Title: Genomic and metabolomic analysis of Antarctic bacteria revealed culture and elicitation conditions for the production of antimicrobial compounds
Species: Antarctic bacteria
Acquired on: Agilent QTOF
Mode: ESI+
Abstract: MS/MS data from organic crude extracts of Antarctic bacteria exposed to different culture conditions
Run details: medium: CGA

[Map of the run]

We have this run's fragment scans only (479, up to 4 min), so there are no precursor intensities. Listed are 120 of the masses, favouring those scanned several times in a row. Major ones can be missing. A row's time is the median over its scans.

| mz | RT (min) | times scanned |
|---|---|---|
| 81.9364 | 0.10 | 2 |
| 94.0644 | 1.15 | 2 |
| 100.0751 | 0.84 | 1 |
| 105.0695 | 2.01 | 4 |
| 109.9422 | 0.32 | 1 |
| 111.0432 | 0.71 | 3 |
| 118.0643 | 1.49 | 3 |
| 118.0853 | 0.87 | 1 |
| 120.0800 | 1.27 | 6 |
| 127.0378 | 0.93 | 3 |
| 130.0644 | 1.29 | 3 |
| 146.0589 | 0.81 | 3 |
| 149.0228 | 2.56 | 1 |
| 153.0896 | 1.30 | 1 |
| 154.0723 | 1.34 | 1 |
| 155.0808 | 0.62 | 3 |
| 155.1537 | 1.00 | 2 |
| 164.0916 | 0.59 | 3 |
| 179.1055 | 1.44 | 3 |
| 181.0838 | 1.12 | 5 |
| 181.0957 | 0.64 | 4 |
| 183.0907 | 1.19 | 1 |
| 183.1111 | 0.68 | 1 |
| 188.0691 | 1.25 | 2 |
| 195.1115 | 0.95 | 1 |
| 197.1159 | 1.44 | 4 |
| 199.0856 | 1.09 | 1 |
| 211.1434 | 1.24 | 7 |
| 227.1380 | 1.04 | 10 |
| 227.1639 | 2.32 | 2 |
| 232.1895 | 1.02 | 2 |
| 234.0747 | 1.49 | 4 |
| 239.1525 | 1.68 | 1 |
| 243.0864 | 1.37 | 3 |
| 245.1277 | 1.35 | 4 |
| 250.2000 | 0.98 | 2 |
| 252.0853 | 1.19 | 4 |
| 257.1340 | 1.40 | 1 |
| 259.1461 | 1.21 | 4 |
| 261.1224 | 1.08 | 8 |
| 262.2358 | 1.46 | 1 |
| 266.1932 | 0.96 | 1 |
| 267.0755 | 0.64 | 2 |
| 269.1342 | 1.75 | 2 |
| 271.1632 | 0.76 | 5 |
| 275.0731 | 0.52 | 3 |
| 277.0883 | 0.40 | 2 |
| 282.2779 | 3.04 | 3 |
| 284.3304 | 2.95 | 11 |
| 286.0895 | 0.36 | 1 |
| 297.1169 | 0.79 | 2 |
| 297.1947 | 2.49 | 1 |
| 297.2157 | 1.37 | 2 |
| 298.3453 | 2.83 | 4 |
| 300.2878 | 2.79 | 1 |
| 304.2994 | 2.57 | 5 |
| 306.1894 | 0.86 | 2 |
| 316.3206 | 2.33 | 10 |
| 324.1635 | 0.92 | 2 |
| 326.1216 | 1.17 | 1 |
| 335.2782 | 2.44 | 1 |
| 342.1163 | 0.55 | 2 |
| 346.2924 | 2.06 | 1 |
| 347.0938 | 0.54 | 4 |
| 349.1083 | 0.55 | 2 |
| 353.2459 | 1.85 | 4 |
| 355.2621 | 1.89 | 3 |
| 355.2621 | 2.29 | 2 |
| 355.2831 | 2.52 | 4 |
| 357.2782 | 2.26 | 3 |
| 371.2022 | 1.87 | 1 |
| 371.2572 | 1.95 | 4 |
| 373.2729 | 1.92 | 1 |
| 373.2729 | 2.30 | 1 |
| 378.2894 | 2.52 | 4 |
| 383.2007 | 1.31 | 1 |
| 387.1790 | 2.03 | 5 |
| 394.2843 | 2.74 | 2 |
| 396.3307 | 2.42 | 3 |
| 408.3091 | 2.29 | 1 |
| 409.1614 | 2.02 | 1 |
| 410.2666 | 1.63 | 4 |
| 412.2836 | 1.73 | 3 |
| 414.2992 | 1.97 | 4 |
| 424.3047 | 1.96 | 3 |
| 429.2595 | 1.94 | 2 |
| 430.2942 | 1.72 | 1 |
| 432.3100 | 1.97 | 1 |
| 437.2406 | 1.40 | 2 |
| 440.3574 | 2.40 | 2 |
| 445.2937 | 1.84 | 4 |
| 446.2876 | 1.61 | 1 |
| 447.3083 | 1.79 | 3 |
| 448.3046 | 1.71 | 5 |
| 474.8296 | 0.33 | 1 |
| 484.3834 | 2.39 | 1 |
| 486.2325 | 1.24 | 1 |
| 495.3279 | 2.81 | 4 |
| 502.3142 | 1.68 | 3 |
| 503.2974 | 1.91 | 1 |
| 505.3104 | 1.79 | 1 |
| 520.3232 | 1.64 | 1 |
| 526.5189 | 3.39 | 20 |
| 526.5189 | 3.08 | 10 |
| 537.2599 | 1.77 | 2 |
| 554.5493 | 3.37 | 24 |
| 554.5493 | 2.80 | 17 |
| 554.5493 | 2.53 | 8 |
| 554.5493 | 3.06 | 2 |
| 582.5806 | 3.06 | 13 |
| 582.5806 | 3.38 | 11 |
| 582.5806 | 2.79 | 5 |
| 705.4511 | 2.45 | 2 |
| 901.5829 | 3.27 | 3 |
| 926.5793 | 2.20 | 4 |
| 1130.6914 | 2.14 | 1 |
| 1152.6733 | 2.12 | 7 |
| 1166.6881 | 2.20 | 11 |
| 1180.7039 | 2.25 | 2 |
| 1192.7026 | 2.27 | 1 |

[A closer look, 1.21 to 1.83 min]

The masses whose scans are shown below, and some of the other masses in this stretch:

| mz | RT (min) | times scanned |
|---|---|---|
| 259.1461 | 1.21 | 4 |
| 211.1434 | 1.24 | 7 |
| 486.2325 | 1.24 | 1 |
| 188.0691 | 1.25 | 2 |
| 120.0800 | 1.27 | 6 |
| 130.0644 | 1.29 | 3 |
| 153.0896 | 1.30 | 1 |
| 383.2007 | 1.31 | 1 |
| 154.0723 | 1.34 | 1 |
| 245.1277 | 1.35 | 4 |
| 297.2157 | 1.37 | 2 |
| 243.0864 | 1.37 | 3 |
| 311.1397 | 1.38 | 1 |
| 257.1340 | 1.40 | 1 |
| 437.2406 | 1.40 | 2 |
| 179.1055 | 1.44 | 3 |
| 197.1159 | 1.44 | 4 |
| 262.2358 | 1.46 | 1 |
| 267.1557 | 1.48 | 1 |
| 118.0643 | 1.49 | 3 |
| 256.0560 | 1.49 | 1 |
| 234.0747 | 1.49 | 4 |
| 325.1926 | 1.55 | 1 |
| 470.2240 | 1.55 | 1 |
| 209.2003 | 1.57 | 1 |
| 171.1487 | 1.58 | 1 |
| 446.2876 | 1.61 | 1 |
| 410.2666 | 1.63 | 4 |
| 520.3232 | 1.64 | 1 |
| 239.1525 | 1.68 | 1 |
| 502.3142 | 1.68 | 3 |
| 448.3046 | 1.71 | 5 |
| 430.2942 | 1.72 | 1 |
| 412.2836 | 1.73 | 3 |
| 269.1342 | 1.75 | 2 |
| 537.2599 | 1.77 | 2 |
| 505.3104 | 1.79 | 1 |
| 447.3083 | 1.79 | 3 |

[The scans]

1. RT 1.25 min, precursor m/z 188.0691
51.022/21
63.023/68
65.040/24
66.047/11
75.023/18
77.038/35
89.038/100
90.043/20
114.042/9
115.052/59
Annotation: The ion is C11H10NO2+. Confidence 1.00.

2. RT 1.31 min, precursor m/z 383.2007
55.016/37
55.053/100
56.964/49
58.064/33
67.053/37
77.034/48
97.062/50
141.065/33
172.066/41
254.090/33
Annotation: Fragments with one fitting formula: 58.064 C3H8N+, 55.053 C4H7+, 55.016 C3H3O+.

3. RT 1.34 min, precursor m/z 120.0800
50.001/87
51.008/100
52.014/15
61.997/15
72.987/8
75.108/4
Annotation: The ion is C8H10N+. A better scan would help confirm this. Some main peaks are unassigned, so the spectrum may be mixed.

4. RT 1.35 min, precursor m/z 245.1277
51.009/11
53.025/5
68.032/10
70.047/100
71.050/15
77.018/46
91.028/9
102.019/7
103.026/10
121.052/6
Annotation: Tentative composition C14H17N2O2+. A better scan would help confirm this. Some main peaks are unassigned, so the spectrum may be mixed.

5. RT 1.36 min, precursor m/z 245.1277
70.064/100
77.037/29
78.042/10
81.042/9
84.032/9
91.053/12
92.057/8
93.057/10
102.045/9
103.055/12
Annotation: [M+H]+ of C14H16N2O2; a weak lead is cyclo(L-Phe-D-Pro), O=C1NC(Cc2ccccc2)C(=O)N2CCCC12 or something close to it. Confidence 0.67.

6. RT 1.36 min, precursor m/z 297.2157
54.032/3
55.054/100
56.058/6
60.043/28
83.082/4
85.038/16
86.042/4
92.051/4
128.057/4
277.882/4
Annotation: Ranked ion formulas (unconfirmed): C16H29N2O3+, score 0.49. Fragments with one fitting formula: 85.038 C3H5N2O+, 60.043 C2H6NO+, 55.054 C4H7+.

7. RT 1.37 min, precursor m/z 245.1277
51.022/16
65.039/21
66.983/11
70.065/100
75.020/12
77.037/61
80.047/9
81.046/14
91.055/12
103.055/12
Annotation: [M+H]+ of C14H16N2O2; a weak lead is cyclo(L-Phe-D-Pro), O=C1NC(Cc2ccccc2)C(=O)N2CCCC12 or something close to it. Confidence 0.66.

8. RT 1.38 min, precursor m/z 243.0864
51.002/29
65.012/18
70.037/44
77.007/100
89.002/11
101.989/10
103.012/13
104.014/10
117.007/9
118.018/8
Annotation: The ion is C12H11N4O2+. A better scan would help confirm this. Some main peaks are unassigned, so the spectrum may be mixed.

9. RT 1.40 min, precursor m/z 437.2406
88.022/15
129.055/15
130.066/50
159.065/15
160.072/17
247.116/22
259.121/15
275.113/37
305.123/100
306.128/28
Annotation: No annotation.

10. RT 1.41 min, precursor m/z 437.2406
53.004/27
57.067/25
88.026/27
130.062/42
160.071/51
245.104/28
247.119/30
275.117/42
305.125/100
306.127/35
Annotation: No annotation.

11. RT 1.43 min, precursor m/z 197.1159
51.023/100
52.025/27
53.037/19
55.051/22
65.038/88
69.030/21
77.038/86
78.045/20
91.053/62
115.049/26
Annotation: C11H17O3+; most likely C11H16O3 as [M+H]+. No structure assigned. Confidence 0.83.

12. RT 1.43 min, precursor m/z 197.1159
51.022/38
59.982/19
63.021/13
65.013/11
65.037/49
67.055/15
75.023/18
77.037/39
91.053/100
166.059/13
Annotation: C11H17O3+; most likely C11H16O3 as [M+H]+. No structure assigned. Confidence 0.82.

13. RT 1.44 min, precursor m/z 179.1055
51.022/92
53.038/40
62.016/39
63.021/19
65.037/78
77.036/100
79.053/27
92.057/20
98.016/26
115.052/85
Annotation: The ion is C11H15O2+.

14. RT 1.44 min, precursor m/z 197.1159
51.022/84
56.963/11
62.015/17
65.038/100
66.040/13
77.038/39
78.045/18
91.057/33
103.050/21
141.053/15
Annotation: C11H17O3+; most likely C11H16O3 as [M+H]+. No structure assigned. Confidence 0.81.

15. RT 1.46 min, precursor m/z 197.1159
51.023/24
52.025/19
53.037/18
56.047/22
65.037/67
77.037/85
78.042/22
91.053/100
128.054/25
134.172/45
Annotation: C11H17O3+; most likely C11H16O3 as [M+H]+. No structure assigned. A better scan would help confirm this. Confidence 0.74.

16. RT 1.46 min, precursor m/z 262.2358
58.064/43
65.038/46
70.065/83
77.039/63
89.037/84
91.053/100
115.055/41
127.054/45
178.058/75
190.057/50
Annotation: Tentative composition C14H32NO3+. A better scan would help confirm this.

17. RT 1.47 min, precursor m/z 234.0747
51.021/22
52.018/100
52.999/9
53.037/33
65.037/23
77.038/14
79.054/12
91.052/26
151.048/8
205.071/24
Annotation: Tentative composition C12H12NO4+. This spectrum alone may not be enough to confirm it. Confidence 0.52.

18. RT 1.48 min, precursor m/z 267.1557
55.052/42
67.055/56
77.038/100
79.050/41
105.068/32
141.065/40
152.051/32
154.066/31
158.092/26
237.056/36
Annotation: Tentative composition C15H23O4+. A better scan would help confirm this. Some main peaks are unassigned, so the spectrum may be mixed.

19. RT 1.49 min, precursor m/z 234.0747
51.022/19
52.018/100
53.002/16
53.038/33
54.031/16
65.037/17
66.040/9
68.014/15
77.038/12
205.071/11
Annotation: Fragments with one fitting formula: 68.014 C3H2NO+, 52.018 C3H2N+.

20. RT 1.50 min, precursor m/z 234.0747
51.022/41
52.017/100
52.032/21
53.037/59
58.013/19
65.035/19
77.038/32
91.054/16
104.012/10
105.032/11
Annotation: Neutral losses: C5H7NO3 to 105.032. Fragments with one fitting formula: 91.054 C7H7+, 52.017 C3H2N+. Commonly read as 91.054 (benzyl or tropylium), though other structures fit.

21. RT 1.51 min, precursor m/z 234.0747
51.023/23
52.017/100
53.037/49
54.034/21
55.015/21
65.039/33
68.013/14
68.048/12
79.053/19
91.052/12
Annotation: Fragments with one fitting formula: 68.013 C3H2NO+, 65.039 C5H5+, 54.034 C3H4N+, 52.017 C3H2N+.

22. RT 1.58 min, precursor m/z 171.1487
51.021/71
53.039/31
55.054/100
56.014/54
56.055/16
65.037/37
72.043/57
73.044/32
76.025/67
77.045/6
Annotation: Tentative composition C9H19N2O+. Confidence 0.52.

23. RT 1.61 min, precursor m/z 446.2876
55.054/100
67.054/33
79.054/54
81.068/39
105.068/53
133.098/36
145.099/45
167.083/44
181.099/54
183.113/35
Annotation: Tentative composition C26H40NO5+. A better scan would help confirm this. Confidence 0.79.

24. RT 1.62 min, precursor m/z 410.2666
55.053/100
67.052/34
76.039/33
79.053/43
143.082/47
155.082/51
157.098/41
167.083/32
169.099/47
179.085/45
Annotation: Fragments with one fitting formula: 76.039 C2H6NO2+, 55.053 C4H7+.

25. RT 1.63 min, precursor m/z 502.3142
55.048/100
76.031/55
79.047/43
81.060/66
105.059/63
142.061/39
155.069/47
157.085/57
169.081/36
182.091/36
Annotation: Tentative composition C29H44NO6+. A better scan would help confirm this. Some main peaks are unassigned, so the spectrum may be mixed.

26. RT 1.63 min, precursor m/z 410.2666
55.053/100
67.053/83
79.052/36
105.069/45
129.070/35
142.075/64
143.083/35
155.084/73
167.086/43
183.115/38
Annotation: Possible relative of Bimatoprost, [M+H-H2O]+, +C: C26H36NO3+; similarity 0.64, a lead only. Fragments with one fitting formula: 129.070 C10H9+, 55.053 C4H7+.

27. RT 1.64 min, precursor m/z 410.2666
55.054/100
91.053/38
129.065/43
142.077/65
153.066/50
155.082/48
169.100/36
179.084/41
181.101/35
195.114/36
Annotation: Fragments with one fitting formula: 55.054 C4H7+.

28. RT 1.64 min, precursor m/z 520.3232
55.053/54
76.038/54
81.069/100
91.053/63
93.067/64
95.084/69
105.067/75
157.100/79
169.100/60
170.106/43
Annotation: Tentative composition C29H46NO7+. Another ion of the same compound would help confirm this. Confidence 0.70.

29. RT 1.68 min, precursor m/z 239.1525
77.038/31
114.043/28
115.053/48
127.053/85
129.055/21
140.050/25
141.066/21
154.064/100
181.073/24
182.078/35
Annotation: Tentative composition C16H19N2+. A better scan would help confirm this. Confidence 0.81.

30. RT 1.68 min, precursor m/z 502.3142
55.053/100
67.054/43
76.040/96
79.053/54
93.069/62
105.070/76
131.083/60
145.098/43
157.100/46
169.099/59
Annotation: Tentative composition C29H44NO6+. Confidence 0.76.

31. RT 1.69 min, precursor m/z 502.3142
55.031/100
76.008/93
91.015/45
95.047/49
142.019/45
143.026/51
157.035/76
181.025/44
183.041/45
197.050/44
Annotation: Tentative composition C29H44NO6+. A better scan would help confirm this. Some main peaks are unassigned, so the spectrum may be mixed.

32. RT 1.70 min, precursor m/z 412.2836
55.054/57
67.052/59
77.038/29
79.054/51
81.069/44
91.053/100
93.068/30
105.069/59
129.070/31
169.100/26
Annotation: Tentative composition C26H38NO3+. Another ion of the same compound would help confirm this. Confidence 0.76.

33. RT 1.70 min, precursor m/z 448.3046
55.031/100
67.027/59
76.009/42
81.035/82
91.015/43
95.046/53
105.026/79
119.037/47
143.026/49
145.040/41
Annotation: The ion is C26H42NO5+. A better scan would help confirm this. Some main peaks are unassigned, so the spectrum may be mixed.

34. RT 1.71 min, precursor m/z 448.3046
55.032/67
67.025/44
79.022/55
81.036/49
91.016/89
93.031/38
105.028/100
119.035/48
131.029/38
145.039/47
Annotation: The ion is C26H42NO5+. A better scan would help confirm this. Some main peaks are unassigned, so the spectrum may be mixed.

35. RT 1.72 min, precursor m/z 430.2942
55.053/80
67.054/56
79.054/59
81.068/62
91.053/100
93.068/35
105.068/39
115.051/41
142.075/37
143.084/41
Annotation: Tentative composition C26H40NO4+. Confidence 0.79.

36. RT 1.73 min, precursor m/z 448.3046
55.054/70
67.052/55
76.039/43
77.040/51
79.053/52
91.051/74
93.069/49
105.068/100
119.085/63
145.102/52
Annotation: C26H42NO5+; most likely C26H41NO5 as [M+H]+. No structure assigned. Confidence 0.80. Class: Steroids and steroid derivatives.

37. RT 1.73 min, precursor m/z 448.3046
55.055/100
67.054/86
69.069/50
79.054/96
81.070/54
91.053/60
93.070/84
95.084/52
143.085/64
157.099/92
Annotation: C26H42NO5+; most likely C26H41NO5 as [M+H]+. No structure assigned. Confidence 0.80. Class: Steroids and steroid derivatives.

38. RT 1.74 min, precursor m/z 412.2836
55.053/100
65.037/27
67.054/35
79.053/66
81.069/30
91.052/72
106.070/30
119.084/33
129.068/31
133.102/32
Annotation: Tentative composition C26H38NO3+. Another ion of the same compound would help confirm this. Confidence 0.86.

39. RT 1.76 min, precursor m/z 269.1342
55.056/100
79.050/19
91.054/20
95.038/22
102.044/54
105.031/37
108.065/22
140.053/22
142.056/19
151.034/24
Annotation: Fragments with one fitting formula: 108.065 C3H10NO3+, 91.054 C7H7+. Commonly read as 91.054 (benzyl or tropylium), though other structures fit.

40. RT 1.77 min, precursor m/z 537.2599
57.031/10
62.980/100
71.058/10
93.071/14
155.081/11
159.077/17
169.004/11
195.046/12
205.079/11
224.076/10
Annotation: Fragments with one fitting formula: 93.071 C7H9+.

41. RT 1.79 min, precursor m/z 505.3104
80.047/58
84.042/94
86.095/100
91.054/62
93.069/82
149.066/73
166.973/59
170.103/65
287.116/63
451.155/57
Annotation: Fragments with one fitting formula: 86.095 C5H12N+. Commonly read as 86.095 (leucine or isoleucine immonium), though other structures fit.

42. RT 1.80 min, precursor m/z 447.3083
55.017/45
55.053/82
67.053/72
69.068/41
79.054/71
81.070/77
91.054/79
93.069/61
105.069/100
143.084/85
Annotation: C27H43O5+; most likely C27H42O5 as [M+H]+. No structure assigned. Confidence 0.86. Class: Steroids and steroid derivatives.

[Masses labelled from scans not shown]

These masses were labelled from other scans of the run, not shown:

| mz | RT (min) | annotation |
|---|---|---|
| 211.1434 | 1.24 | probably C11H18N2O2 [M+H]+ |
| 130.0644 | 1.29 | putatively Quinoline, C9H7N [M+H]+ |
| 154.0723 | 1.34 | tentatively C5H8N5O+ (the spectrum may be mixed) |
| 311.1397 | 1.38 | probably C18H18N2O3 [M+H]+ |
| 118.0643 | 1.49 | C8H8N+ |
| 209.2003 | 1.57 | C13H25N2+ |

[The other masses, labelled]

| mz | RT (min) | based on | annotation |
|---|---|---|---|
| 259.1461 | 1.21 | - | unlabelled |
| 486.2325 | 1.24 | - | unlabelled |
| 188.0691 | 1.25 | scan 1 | C11H10NO2+ |
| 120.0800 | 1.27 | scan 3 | probably C8H10N+ (the spectrum may be mixed) |
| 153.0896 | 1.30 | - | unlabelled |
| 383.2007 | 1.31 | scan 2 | unlabelled |
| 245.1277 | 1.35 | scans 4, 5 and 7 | tentatively cyclo(L-Phe-D-Pro) or an isomer, C14H16N2O2 [M+H]+ |
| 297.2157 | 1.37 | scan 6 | unlabelled |
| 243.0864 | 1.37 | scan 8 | probably C12H11N4O2+ (the spectrum may be mixed) |
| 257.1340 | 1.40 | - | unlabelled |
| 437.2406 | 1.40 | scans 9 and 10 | unlabelled |
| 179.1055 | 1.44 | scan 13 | probably C11H15O2+ |
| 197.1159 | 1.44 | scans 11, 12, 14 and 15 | probably C11H16O3 [M+H]+ |
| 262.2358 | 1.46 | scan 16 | tentatively C14H32NO3+ |
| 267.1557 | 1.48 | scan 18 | tentatively C15H23O4+ (the spectrum may be mixed) |
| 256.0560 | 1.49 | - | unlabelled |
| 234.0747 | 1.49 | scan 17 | tentatively C12H12NO4+ |
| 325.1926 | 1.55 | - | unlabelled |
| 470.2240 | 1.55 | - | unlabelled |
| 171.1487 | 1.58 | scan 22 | tentatively C9H19N2O+ |
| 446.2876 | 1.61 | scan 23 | tentatively C26H40NO5+ |
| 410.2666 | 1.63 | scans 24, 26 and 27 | unlabelled |
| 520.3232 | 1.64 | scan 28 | tentatively C29H46NO7+ |
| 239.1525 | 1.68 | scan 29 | tentatively C16H19N2+ |
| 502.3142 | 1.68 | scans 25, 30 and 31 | tentatively C29H44NO6+ (the spectrum may be mixed) |
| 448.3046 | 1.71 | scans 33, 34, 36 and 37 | probably C26H41NO5 [M+H]+ |
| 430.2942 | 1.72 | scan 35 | tentatively C26H40NO4+ |
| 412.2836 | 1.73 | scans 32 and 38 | tentatively C26H38NO3+ |
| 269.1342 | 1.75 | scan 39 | unlabelled |
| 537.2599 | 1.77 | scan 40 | unlabelled |
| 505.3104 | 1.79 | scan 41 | unlabelled |
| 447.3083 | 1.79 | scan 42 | probably C27H42O5 [M+H]+ |